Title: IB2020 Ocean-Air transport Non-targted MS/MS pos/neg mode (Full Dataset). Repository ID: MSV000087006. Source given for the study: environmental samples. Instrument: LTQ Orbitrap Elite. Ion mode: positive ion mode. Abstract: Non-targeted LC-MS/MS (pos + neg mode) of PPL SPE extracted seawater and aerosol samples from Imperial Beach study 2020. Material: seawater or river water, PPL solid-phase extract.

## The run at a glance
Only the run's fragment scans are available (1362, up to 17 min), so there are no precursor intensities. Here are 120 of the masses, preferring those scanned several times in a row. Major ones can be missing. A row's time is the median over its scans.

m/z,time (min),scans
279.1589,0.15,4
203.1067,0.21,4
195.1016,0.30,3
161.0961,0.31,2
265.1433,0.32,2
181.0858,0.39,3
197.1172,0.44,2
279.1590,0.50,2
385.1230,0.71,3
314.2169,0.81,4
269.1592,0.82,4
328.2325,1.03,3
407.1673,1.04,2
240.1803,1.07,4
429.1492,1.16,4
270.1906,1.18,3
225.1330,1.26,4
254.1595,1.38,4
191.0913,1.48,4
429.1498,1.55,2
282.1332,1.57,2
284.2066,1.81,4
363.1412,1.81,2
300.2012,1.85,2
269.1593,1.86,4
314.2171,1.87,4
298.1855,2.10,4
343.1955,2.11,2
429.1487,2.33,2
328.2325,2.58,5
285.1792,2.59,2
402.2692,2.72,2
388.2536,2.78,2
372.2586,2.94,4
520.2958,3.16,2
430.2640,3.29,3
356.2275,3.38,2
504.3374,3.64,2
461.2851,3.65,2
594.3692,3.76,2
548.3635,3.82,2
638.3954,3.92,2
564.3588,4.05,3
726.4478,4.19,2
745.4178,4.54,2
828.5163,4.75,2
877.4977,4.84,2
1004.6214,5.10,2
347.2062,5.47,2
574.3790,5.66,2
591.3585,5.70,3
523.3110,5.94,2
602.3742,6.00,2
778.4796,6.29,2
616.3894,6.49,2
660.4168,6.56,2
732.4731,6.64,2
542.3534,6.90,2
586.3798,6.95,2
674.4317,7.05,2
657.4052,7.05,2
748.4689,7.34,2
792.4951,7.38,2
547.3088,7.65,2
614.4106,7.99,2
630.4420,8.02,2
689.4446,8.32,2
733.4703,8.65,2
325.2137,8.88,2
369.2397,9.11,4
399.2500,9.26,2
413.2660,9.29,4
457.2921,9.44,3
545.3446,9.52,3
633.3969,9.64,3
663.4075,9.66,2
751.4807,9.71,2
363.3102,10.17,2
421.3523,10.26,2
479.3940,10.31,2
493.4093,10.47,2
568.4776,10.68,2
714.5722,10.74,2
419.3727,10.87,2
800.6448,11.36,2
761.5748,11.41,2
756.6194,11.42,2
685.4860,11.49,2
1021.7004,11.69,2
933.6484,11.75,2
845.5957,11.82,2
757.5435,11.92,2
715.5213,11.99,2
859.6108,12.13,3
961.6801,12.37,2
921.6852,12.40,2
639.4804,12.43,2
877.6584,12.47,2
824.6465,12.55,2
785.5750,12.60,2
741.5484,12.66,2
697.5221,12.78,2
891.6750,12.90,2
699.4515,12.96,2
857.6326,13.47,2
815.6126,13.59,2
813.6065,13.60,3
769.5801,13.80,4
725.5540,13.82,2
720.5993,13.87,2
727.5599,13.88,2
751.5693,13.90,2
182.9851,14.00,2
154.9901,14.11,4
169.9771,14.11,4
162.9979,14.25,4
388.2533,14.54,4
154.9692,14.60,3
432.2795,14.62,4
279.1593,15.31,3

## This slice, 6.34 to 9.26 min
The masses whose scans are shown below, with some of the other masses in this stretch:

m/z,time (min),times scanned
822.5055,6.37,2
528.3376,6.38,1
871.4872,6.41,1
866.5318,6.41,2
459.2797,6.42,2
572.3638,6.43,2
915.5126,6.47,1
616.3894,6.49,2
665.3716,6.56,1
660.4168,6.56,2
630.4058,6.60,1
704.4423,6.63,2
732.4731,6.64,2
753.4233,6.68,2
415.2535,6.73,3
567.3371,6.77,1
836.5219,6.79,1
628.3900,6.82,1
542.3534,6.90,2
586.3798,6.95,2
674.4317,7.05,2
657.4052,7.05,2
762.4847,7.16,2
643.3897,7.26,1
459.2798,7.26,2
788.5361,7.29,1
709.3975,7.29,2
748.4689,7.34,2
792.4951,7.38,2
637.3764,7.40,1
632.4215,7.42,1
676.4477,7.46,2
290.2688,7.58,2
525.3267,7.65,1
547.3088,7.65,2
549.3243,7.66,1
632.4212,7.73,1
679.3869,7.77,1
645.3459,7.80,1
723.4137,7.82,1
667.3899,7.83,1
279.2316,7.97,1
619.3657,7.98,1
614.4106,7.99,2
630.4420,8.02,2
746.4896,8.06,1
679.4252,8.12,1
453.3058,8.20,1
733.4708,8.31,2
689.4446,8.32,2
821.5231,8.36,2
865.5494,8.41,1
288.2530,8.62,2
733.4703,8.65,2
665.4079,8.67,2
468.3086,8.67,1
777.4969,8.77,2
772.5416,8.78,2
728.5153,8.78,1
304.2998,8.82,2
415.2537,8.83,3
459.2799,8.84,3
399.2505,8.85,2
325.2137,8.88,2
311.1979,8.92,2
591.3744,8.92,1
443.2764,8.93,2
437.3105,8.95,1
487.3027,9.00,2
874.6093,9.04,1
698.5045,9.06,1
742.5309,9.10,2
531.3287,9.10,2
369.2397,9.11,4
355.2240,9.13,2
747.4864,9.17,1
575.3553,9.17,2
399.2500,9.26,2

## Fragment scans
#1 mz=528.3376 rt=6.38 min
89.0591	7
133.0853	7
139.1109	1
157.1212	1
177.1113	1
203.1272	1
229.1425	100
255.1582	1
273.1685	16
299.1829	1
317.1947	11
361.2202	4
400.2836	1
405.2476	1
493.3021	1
Ion C24H50NO11+, likely [M+NH4]+ of C24H46O11; structure open.
Peak assignments: 273.1685 = C14H25O5+ | 229.1425 = C12H21O4+ | 89.0591 = C4H9O2+

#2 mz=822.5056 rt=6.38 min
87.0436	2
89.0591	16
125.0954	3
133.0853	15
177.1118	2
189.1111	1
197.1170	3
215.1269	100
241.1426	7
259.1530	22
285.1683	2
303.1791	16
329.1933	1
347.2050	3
Ion C37H76NO18+, likely [M+NH4]+ of C37H72O18; structure open.
Structure candidates for C37H72O18 [M+NH4]+, most likely first: O=C(O)CCCCCCCC(=O)OCCOCCOCCOCCOCCOCCOCCOCCOCCOCCOCCOCCOCCOCCO (in silico), p=0.17 | something else, p=0.83
Peak assignments: 303.1791 = C15H27O6+ | 259.1530 = C13H23O5+ | 241.1426 = C13H21O4+ | 215.1269 = C11H19O4+ | 89.0591 = C4H9O2+

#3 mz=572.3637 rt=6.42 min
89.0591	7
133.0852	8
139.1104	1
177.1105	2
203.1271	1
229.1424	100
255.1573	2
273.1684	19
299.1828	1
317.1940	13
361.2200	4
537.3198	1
[M+NH4]+ of C26H50O12; best candidate, uncertain: O=C(CCCCCCCCC(=O)OCCOCCOCCOCCO)OCCOCCOCCOCCO.
Structure candidates for C26H50O12 [M+NH4]+, most likely first: O=C(CCCCCCCCC(=O)OCCOCCOCCOCCO)OCCOCCOCCOCCO, p=0.67 | something else, p=0.33
Peak assignments: 273.1684 = C14H25O5+ | 229.1424 = C12H21O4+ | 89.0591 = C4H9O2+

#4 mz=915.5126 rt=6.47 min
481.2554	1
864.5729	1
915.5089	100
Ion C41H80NaO20+, likely [M+Na]+ of C41H80O20; structure open. This ion alone may not settle the call.
Peak assignments: 915.5089 = C41H80NaO20+ (precursor) | 481.2554 = C29H37O6+

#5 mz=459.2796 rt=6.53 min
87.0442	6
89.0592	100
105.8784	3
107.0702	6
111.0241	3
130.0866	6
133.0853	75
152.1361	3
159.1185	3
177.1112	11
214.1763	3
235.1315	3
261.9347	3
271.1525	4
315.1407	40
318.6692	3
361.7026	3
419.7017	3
[M+H]+ of C20H42O11, probably decaethylene glycol, OCCOCCOCCOCCOCCOCCOCCOCCOCCOCCO. Class: Organooxygen compounds. This scan alone may not settle the call.
Structure candidates for C20H42O11 [M+H]+, most likely first: decaethylene glycol, OCCOCCOCCOCCOCCOCCOCCOCCOCCOCCO, p=0.76 | something else, p=0.24
Peak assignments: 107.0702 = C4H11O3+ (piece *OCCOCCO) | 89.0592 = C4H9O2+ (piece *CCOCCO) | 87.0442 = C4H7O2+

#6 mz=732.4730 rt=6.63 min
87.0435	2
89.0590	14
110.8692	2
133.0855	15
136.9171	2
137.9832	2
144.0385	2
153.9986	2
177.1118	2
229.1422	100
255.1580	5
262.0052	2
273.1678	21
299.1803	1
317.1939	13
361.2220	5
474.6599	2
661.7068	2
Small ions: 89.0590 C4H9O2+.

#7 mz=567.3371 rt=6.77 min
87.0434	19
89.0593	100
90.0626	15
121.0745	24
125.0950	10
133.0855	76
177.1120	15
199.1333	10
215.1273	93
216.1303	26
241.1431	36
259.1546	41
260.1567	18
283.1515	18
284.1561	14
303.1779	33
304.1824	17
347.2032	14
Tentative composition C27H51O12+.
Peak assignments: 303.1779 = C15H27O6+ | 241.1431 = C13H21O4+ | 215.1273 = C11H19O4+ | 125.0950 = C8H13O+ | 89.0593 = C4H9O2+ | 87.0434 = C4H7O2+

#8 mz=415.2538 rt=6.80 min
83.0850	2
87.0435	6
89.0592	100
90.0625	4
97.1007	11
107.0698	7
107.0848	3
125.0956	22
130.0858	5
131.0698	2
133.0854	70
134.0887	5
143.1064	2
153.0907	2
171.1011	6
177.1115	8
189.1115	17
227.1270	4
[M+H]+ of C18H38O10; best candidate, uncertain: Nonaethylene glycol, OCCOCCOCCOCCOCCOCCOCCOCCOCCO. Class: Organooxygen compounds.
Structure candidates for C18H38O10 [M+H]+, most likely first: Nonaethylene glycol, OCCOCCOCCOCCOCCOCCOCCOCCOCCO, p=0.57 | something else, p=0.43
Peak assignments: 189.1115 = C9H17O4+ | 171.1011 = C9H15O3+ | 125.0956 = C8H13O+ | 107.0698 = C4H11O3+ | 97.1007 = C7H13+ | 89.0592 = C4H9O2+ | 87.0435 = C4H7O2+

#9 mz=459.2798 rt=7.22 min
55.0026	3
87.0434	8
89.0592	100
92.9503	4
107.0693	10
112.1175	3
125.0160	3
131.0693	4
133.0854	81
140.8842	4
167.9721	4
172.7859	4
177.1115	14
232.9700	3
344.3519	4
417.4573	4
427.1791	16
[M+H]+ of C20H42O11, probably decaethylene glycol, OCCOCCOCCOCCOCCOCCOCCOCCOCCOCCO. Class: Organooxygen compounds.
Structure candidates for C20H42O11 [M+H]+, most likely first: decaethylene glycol, OCCOCCOCCOCCOCCOCCOCCOCCOCCOCCO, p=0.70 | something else, p=0.30
Peak assignments: 107.0693 = C4H11O3+ (piece *OCCOCCO) | 89.0592 = C4H9O2+ (piece *CCOCCO) | 87.0434 = C4H7O2+

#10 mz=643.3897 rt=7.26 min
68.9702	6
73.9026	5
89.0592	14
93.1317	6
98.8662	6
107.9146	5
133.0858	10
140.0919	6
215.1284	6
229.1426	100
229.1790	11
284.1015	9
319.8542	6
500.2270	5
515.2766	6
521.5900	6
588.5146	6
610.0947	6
Tentative composition C30H59O14+. This ion alone may not settle the call.
Peak assignments: 229.1790 = C13H25O3+ | 229.1426 = C12H21O4+ | 89.0592 = C4H9O2+

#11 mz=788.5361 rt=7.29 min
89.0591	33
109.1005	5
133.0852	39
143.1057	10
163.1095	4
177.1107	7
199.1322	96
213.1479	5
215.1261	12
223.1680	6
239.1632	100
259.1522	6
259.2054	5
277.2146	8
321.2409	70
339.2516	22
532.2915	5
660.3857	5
Tentative composition C38H78NO15+. This spectrum alone may not be enough to confirm it.
Structure candidates for C38H74O15 [M+NH4]+, most likely first: CCCCCCCCCCCC(=O)OCCOCCOCCOCCOCCOCCOCCOCCOCCOCCOCCOCCOC(C)=O, p=0.30 | something else, p=0.70
Peak assignments: 339.2516 = C20H35O4+ | 321.2409 = C20H33O3+ | 277.2146 = C18H29O2+ | 259.1522 = C13H23O5+ | 239.1632 = C14H23O3+ | 223.1680 = C14H23O2+ | 215.1261 = C11H19O4+ | 213.1479 = C12H21O3+ | 199.1322 = C11H19O3+ | 143.1057 = C8H15O2+ | 109.1005 = C8H13+ | 89.0591 = C4H9O2+

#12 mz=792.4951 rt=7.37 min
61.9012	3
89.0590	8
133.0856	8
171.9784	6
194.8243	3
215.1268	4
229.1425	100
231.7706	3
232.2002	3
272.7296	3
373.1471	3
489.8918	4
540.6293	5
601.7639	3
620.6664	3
Ion C36H74NO17+, likely [M+NH4]+ of C36H70O17; structure open. This scan alone may not settle the call.
Peak assignments: 229.1425 = C12H21O4+ | 89.0590 = C4H9O2+

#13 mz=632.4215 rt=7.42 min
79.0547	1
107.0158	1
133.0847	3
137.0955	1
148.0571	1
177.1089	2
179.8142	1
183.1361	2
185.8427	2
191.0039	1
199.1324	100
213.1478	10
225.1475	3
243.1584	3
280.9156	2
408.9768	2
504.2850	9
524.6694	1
Ion C29H62NO13+, likely [M+NH4]+ of C29H58O13; structure open.
Peak assignments: 213.1478 = C12H21O3+ | 199.1324 = C11H19O3+

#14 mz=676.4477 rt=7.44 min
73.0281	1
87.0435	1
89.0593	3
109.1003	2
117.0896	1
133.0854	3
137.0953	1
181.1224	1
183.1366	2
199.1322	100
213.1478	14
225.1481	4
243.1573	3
Ion C31H66NO14+, likely [M+NH4]+ of C31H62O14; structure open.
Peak assignments: 213.1478 = C12H21O3+ | 199.1322 = C11H19O3+

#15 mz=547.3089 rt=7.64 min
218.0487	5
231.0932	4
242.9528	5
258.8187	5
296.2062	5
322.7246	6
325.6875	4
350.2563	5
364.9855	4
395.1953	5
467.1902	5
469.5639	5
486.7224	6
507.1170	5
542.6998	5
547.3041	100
Tentative composition C25H48NaO11+. This ion alone may not settle the call.

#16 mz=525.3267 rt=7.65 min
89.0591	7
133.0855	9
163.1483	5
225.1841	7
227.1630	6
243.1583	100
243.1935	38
Tentative composition C25H49O11+. This ion alone may not settle the call.
Peak assignments: 243.1935 = C14H27O3+ | 243.1583 = C13H23O4+ | 227.1630 = C13H23O3+ | 225.1841 = C14H25O2+ | 89.0591 = C4H9O2+

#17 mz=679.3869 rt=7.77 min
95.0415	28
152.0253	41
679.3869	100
Ion C31H60NaO14+, likely [M+Na]+ of C31H60O14; structure open. This ion alone may not settle the call.

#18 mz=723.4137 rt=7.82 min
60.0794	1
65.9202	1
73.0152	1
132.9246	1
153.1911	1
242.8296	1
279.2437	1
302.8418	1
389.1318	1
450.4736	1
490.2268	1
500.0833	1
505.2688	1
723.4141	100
Tentative composition C33H64NaO15+. This ion alone may not settle the call.

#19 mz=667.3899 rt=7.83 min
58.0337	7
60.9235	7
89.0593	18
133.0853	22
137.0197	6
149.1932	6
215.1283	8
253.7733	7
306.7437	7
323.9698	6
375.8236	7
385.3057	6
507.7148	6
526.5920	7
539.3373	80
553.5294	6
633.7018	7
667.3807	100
Small ions: 89.0593 C4H9O2+. Possible markers: 89.0593 (polyethylene glycol unit).

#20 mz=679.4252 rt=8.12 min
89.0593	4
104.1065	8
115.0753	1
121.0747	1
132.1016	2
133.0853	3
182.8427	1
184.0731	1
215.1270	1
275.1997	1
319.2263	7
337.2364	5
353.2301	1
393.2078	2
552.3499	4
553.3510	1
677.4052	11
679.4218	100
Small ions: 132.1016 C6H14NO2+, 104.1065 C5H14NO+, 89.0593 C4H9O2+. Possible markers: 104.1065 (choline), 89.0593 (polyethylene glycol unit).

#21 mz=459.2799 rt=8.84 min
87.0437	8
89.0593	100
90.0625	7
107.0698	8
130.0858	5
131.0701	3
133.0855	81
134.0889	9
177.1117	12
[M+H]+ of C20H42O11, probably decaethylene glycol, OCCOCCOCCOCCOCCOCCOCCOCCOCCOCCO. Class: Organooxygen compounds.
Structure candidates for C20H42O11 [M+H]+, most likely first: decaethylene glycol, OCCOCCOCCOCCOCCOCCOCCOCCOCCOCCO, p=0.71 | something else, p=0.29
Peak assignments: 107.0698 = C4H11O3+ (piece *OCCOCCO) | 89.0593 = C4H9O2+ (piece *CCOCCO) | 87.0437 = C4H7O2+

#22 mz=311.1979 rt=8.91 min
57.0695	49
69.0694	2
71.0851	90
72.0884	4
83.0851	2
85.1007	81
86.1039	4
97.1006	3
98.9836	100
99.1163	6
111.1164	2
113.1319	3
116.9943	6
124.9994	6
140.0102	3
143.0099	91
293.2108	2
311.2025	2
Ion C14H32O5P+, likely [M+H]+ of C14H31O5P; structure open. Class: Organic phosphoric acids and derivatives.
Peak assignments: 143.0099 = C2H8O5P+ | 124.9994 = C2H6O4P+ | 99.1163 = C7H15+ | 98.9836 = H4O4P+ | 85.1007 = C6H13+ | 71.0851 = C5H11+ | 57.0695 = C4H9+

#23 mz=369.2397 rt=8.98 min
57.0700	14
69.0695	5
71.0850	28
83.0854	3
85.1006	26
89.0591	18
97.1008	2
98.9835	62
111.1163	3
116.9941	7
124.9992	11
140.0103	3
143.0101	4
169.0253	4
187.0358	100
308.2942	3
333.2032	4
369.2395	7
Ion C17H38O6P+, likely [M+H]+ of C17H37O6P; structure open. Class: Organic phosphoric acids and derivatives.
Structure candidates for C17H37O6P [M+H]+, most likely first: 2-(2-tridecoxyethoxy)ethyl dihydrogen phosphate, CCCCCCCCCCCCCOCCOCCOP(=O)(O)O, p=0.23 | 2-[2-(11-methyldodecoxy)ethoxy]ethyl dihydrogen phosphate, CC(C)CCCCCCCCCCOCCOCCOP(=O)(O)O, p=0.13 | something else, p=0.64
Peak assignments: 369.2395 = C17H38O6P+ (precursor) | 187.0358 = C4H12O6P+ | 169.0253 = C4H10O5P+ | 124.9992 = C2H6O4P+ | 98.9835 = H4O4P+ | 89.0591 = C4H9O2+ | 85.1006 = C6H13+ | 71.0850 = C5H11+ | 69.0695 = C5H9+ | 57.0700 = C4H9+

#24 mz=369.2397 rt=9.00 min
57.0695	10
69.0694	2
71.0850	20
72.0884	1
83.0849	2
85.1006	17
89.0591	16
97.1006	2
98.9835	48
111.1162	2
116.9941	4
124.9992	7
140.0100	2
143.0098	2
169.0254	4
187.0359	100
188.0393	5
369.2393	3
Ion C17H38O6P+, likely [M+H]+ of C17H37O6P; structure open.
Structure candidates for C17H37O6P [M+H]+, most likely first: 2-(2-tridecoxyethoxy)ethyl dihydrogen phosphate, CCCCCCCCCCCCCOCCOCCOP(=O)(O)O, p=0.23 | 2-[2-(11-methyldodecoxy)ethoxy]ethyl dihydrogen phosphate, CC(C)CCCCCCCCCCOCCOCCOP(=O)(O)O, p=0.13 | something else, p=0.64
Peak assignments: 369.2393 = C17H38O6P+ (precursor) | 187.0359 = C4H12O6P+ | 124.9992 = C2H6O4P+ | 98.9835 = H4O4P+ | 89.0591 = C4H9O2+ | 85.1006 = C6H13+ | 71.0850 = C5H11+ | 57.0695 = C4H9+

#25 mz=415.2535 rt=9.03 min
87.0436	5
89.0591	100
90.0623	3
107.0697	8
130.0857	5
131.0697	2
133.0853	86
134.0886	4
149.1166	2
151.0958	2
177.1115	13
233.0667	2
C18H38O10, [M+H]+: Nonaethylene glycol or an isomer (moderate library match). OCCOCCOCCOCCOCCOCCOCCOCCOCCO.
Peak assignments: 131.0697 = C6H11O3+ | 107.0697 = C4H11O3+ | 89.0591 = C4H9O2+ | 87.0436 = C4H7O2+

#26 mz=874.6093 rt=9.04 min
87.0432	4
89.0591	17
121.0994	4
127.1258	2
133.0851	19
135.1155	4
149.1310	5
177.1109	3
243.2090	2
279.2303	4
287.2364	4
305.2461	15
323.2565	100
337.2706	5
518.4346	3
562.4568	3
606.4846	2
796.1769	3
Small ions: 89.0591 C4H9O2+. Possible markers: 89.0591 (polyethylene glycol unit).

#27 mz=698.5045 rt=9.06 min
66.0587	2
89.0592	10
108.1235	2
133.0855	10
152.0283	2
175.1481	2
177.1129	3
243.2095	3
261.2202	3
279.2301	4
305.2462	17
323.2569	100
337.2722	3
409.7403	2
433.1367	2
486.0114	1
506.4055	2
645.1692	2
Small ions: 89.0592 C4H9O2+.

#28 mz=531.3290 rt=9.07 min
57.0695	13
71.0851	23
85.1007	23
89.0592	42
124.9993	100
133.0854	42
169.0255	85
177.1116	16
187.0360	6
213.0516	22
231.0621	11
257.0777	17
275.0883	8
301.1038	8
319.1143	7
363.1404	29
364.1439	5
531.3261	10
Ion C24H52O10P+, likely [M+H]+ of C24H51O10P; structure open. Class: Organic phosphoric acids and derivatives.
Structure candidates for C24H51O10P [M+H]+, most likely first: CCCCCCCCCCCCOCCOCCOCCOCCOCCOCCOP(=O)(O)O (in silico), p=0.21 | something else, p=0.79
Peak assignments: 531.3261 = C24H52O10P+ (precursor) | 363.1404 = C12H28O10P+ | 319.1143 = C10H24O9P+ | 301.1038 = C10H22O8P+ | 275.0883 = C8H20O8P+ | 257.0777 = C8H18O7P+ | 231.0621 = C6H16O7P+ | 213.0516 = C6H14O6P+ | 187.0360 = C4H12O6P+ | 169.0255 = C4H10O5P+ | 124.9993 = C2H6O4P+ | 89.0592 = C4H9O2+ | 85.1007 = C6H13+ | 71.0851 = C5H11+ | 57.0695 = C4H9+

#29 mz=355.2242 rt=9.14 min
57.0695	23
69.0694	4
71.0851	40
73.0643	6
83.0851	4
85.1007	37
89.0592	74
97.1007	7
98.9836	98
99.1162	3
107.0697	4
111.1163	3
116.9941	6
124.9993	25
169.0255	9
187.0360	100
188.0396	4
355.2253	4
Ion C16H36O6P+, likely [M+H]+ of C16H35O6P; structure open. Class: Organic phosphoric acids and derivatives.
Structure candidates for C16H35O6P [M+H]+, most likely first: 2-(2-dodecoxyethoxy)ethyl dihydrogen phosphate, CCCCCCCCCCCCOCCOCCOP(=O)(O)O, p=0.46 | something else, p=0.54
Peak assignments: 355.2253 = C16H36O6P+ (precursor) | 187.0360 = C4H12O6P+ | 169.0255 = C4H10O5P+ | 124.9993 = C2H6O4P+ | 98.9836 = H4O4P+ | 97.1007 = C7H13+ | 89.0592 = C4H9O2+ | 85.1007 = C6H13+ | 83.0851 = C6H11+ | 73.0643 = C4H9O+ | 71.0851 = C5H11+ | 69.0694 = C5H9+ | 57.0695 = C4H9+

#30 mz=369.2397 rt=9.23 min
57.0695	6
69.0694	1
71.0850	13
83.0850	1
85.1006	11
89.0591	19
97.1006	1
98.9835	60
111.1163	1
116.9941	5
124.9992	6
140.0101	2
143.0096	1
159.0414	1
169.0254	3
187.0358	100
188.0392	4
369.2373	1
Ion C17H38O6P+, likely [M+H]+ of C17H37O6P; structure open. Class: Organic phosphoric acids and derivatives.
Structure candidates for C17H37O6P [M+H]+, most likely first: 2-(2-tridecoxyethoxy)ethyl dihydrogen phosphate, CCCCCCCCCCCCCOCCOCCOP(=O)(O)O, p=0.23 | 2-[2-(11-methyldodecoxy)ethoxy]ethyl dihydrogen phosphate, CC(C)CCCCCCCCCCOCCOCCOP(=O)(O)O, p=0.13 | something else, p=0.64
Peak assignments: 369.2373 = C17H38O6P+ (precursor) | 187.0358 = C4H12O6P+ | 124.9992 = C2H6O4P+ | 98.9835 = H4O4P+ | 89.0591 = C4H9O2+ | 85.1006 = C6H13+ | 71.0850 = C5H11+ | 57.0695 = C4H9+

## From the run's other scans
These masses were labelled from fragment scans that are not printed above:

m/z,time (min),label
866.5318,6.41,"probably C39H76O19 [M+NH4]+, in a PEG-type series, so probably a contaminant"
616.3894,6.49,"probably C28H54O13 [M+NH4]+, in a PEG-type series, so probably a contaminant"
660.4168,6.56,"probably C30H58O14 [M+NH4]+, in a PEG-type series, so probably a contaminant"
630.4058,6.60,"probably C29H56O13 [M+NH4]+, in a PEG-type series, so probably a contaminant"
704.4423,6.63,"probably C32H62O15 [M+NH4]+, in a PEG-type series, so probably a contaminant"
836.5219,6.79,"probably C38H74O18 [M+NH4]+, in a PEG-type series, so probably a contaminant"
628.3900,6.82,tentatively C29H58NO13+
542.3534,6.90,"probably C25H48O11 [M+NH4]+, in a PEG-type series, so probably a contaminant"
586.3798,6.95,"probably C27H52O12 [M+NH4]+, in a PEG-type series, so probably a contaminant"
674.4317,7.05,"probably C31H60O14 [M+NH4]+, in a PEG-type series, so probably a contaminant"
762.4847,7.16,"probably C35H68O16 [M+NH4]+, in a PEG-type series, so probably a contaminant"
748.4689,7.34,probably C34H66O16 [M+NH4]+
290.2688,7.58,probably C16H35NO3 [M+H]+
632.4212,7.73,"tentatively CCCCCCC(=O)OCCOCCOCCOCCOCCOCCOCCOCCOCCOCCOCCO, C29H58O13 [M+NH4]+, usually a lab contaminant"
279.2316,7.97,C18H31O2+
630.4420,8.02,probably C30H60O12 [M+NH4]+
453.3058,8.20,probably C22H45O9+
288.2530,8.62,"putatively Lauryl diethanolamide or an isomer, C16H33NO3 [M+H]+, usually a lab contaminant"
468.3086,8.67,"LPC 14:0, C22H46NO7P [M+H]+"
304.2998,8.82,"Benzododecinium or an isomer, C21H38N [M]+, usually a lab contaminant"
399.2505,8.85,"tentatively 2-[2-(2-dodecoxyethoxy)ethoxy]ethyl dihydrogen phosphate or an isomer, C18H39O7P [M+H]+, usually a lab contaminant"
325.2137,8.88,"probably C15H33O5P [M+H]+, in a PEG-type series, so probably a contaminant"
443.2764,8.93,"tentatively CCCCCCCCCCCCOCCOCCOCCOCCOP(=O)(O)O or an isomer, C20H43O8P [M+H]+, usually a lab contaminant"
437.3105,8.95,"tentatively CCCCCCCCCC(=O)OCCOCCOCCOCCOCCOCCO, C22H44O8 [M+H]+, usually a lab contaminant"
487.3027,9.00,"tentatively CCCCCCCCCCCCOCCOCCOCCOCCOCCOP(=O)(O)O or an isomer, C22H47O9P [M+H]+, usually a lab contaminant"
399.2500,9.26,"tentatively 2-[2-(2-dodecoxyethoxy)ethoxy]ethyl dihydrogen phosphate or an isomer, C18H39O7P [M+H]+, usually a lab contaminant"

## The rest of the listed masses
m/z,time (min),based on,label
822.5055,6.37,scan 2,"probably C37H72O18 [M+NH4]+, in a PEG-type series, so probably a contaminant"
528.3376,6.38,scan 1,"probably C24H46O11 [M+NH4]+, in a PEG-type series, so probably a contaminant"
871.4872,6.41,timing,"probably [M+Na]+ of the molecule that gives 866.5318 (C39H76O19), in a PEG-type series, so probably a contaminant"
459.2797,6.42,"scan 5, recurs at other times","likely decaethylene glycol, C20H42O11 [M+H]+, usually a lab contaminant (perhaps background, or a peak's tail)"
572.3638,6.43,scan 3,"tentatively O=C(CCCCCCCCC(=O)OCCOCCOCCOCCO)OCCOCCOCCOCCO, C26H50O12 [M+NH4]+, usually a lab contaminant"
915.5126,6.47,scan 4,probably C41H80O20 [M+Na]+
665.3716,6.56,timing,"probably [M+Na]+ of the molecule that gives 660.4168 (C30H58O14), in a PEG-type series, so probably a contaminant"
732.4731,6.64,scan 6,unlabelled
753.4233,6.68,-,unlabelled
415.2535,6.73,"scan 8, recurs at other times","tentatively Nonaethylene glycol, C18H38O10 [M+H]+, usually a lab contaminant (perhaps background, or a peak's tail)"
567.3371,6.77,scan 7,tentatively C27H51O12+
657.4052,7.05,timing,"probably [M+H]+ of the molecule that gives 674.4317 (C31H60O14), in a PEG-type series, so probably a contaminant"
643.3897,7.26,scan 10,tentatively C30H59O14+
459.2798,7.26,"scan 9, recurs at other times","likely decaethylene glycol, C20H42O11 [M+H]+, usually a lab contaminant (perhaps background, or a peak's tail)"
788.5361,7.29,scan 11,tentatively C38H78NO15+
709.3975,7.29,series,"probably an ethoxylated polymer, one of a series with steps of C2H4O"
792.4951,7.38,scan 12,probably C36H70O17 [M+NH4]+
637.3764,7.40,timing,probably [M+Na]+ of the molecule that gives 632.4215 (C29H58O13)
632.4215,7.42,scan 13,probably C29H58O13 [M+NH4]+
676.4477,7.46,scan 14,probably C31H62O14 [M+NH4]+
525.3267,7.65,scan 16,tentatively C25H49O11+
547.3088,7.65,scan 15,"tentatively C25H48NaO11+, in a PEG-type series, so probably a contaminant"
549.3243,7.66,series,"probably an ethoxylated polymer, one of a series with steps of C2H4O"
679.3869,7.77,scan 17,"probably C31H60O14 [M+Na]+, in a PEG-type series, so probably a contaminant"
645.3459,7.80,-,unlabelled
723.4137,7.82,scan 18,"tentatively C33H64NaO15+, in a PEG-type series, so probably a contaminant"
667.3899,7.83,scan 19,unlabelled
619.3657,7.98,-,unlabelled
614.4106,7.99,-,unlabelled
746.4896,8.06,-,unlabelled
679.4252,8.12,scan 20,unlabelled
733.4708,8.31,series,"probably an ethoxylated polymer, one of a series with steps of C2H4O"
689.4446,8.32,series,"probably an ethoxylated polymer, one of a series with steps of C2H4O"
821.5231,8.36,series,"probably an ethoxylated polymer, one of a series with steps of C2H4O"
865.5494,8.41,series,"probably an ethoxylated polymer, one of a series with steps of C2H4O"
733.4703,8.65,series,"probably an ethoxylated polymer, one of a series with steps of C2H4O"
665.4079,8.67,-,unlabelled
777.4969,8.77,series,"probably an ethoxylated polymer, one of a series with steps of C2H4O"
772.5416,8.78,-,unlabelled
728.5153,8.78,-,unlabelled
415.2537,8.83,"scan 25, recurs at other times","tentatively Nonaethylene glycol or an isomer, C18H38O10 [M+H]+, usually a lab contaminant (perhaps background, or a peak's tail)"
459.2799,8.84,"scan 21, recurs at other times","likely decaethylene glycol, C20H42O11 [M+H]+, usually a lab contaminant (perhaps background, or a peak's tail)"
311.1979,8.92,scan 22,"probably C14H31O5P [M+H]+, in a PEG-type series, so probably a contaminant"
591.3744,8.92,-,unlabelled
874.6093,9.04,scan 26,unlabelled
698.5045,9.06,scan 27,unlabelled
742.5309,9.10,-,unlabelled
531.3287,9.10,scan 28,"probably C24H51O10P [M+H]+, in a PEG-type series, so probably a contaminant"
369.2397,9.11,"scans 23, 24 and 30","probably C17H37O6P [M+H]+, in a PEG-type series, so probably a contaminant"
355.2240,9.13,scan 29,"probably C16H35O6P [M+H]+, in a PEG-type series, so probably a contaminant"
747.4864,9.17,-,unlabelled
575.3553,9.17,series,"probably an ethoxylated polymer, one of a series with steps of C2H4O"

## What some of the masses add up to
- At 6.41 min, 2 masses probably come from one molecule, C39H76O19, in a PEG-type series, so probably a contaminant: 866.5318 [M+NH4]+ and 871.4872 [M+Na]+.
- At 6.56 min, 2 masses probably come from one molecule, C30H58O14, in a PEG-type series, so probably a contaminant: 660.4168 [M+NH4]+ and 665.3716 [M+Na]+.
- At 7.05 min, 2 masses probably come from one molecule, C31H60O14, in a PEG-type series, so probably a contaminant: 674.4317 [M+NH4]+ and 657.4052 [M+H]+.
- At 7.42 min, 2 masses probably come from one molecule, C29H58O13: 632.4215 [M+NH4]+ and 637.3764 [M+Na]+.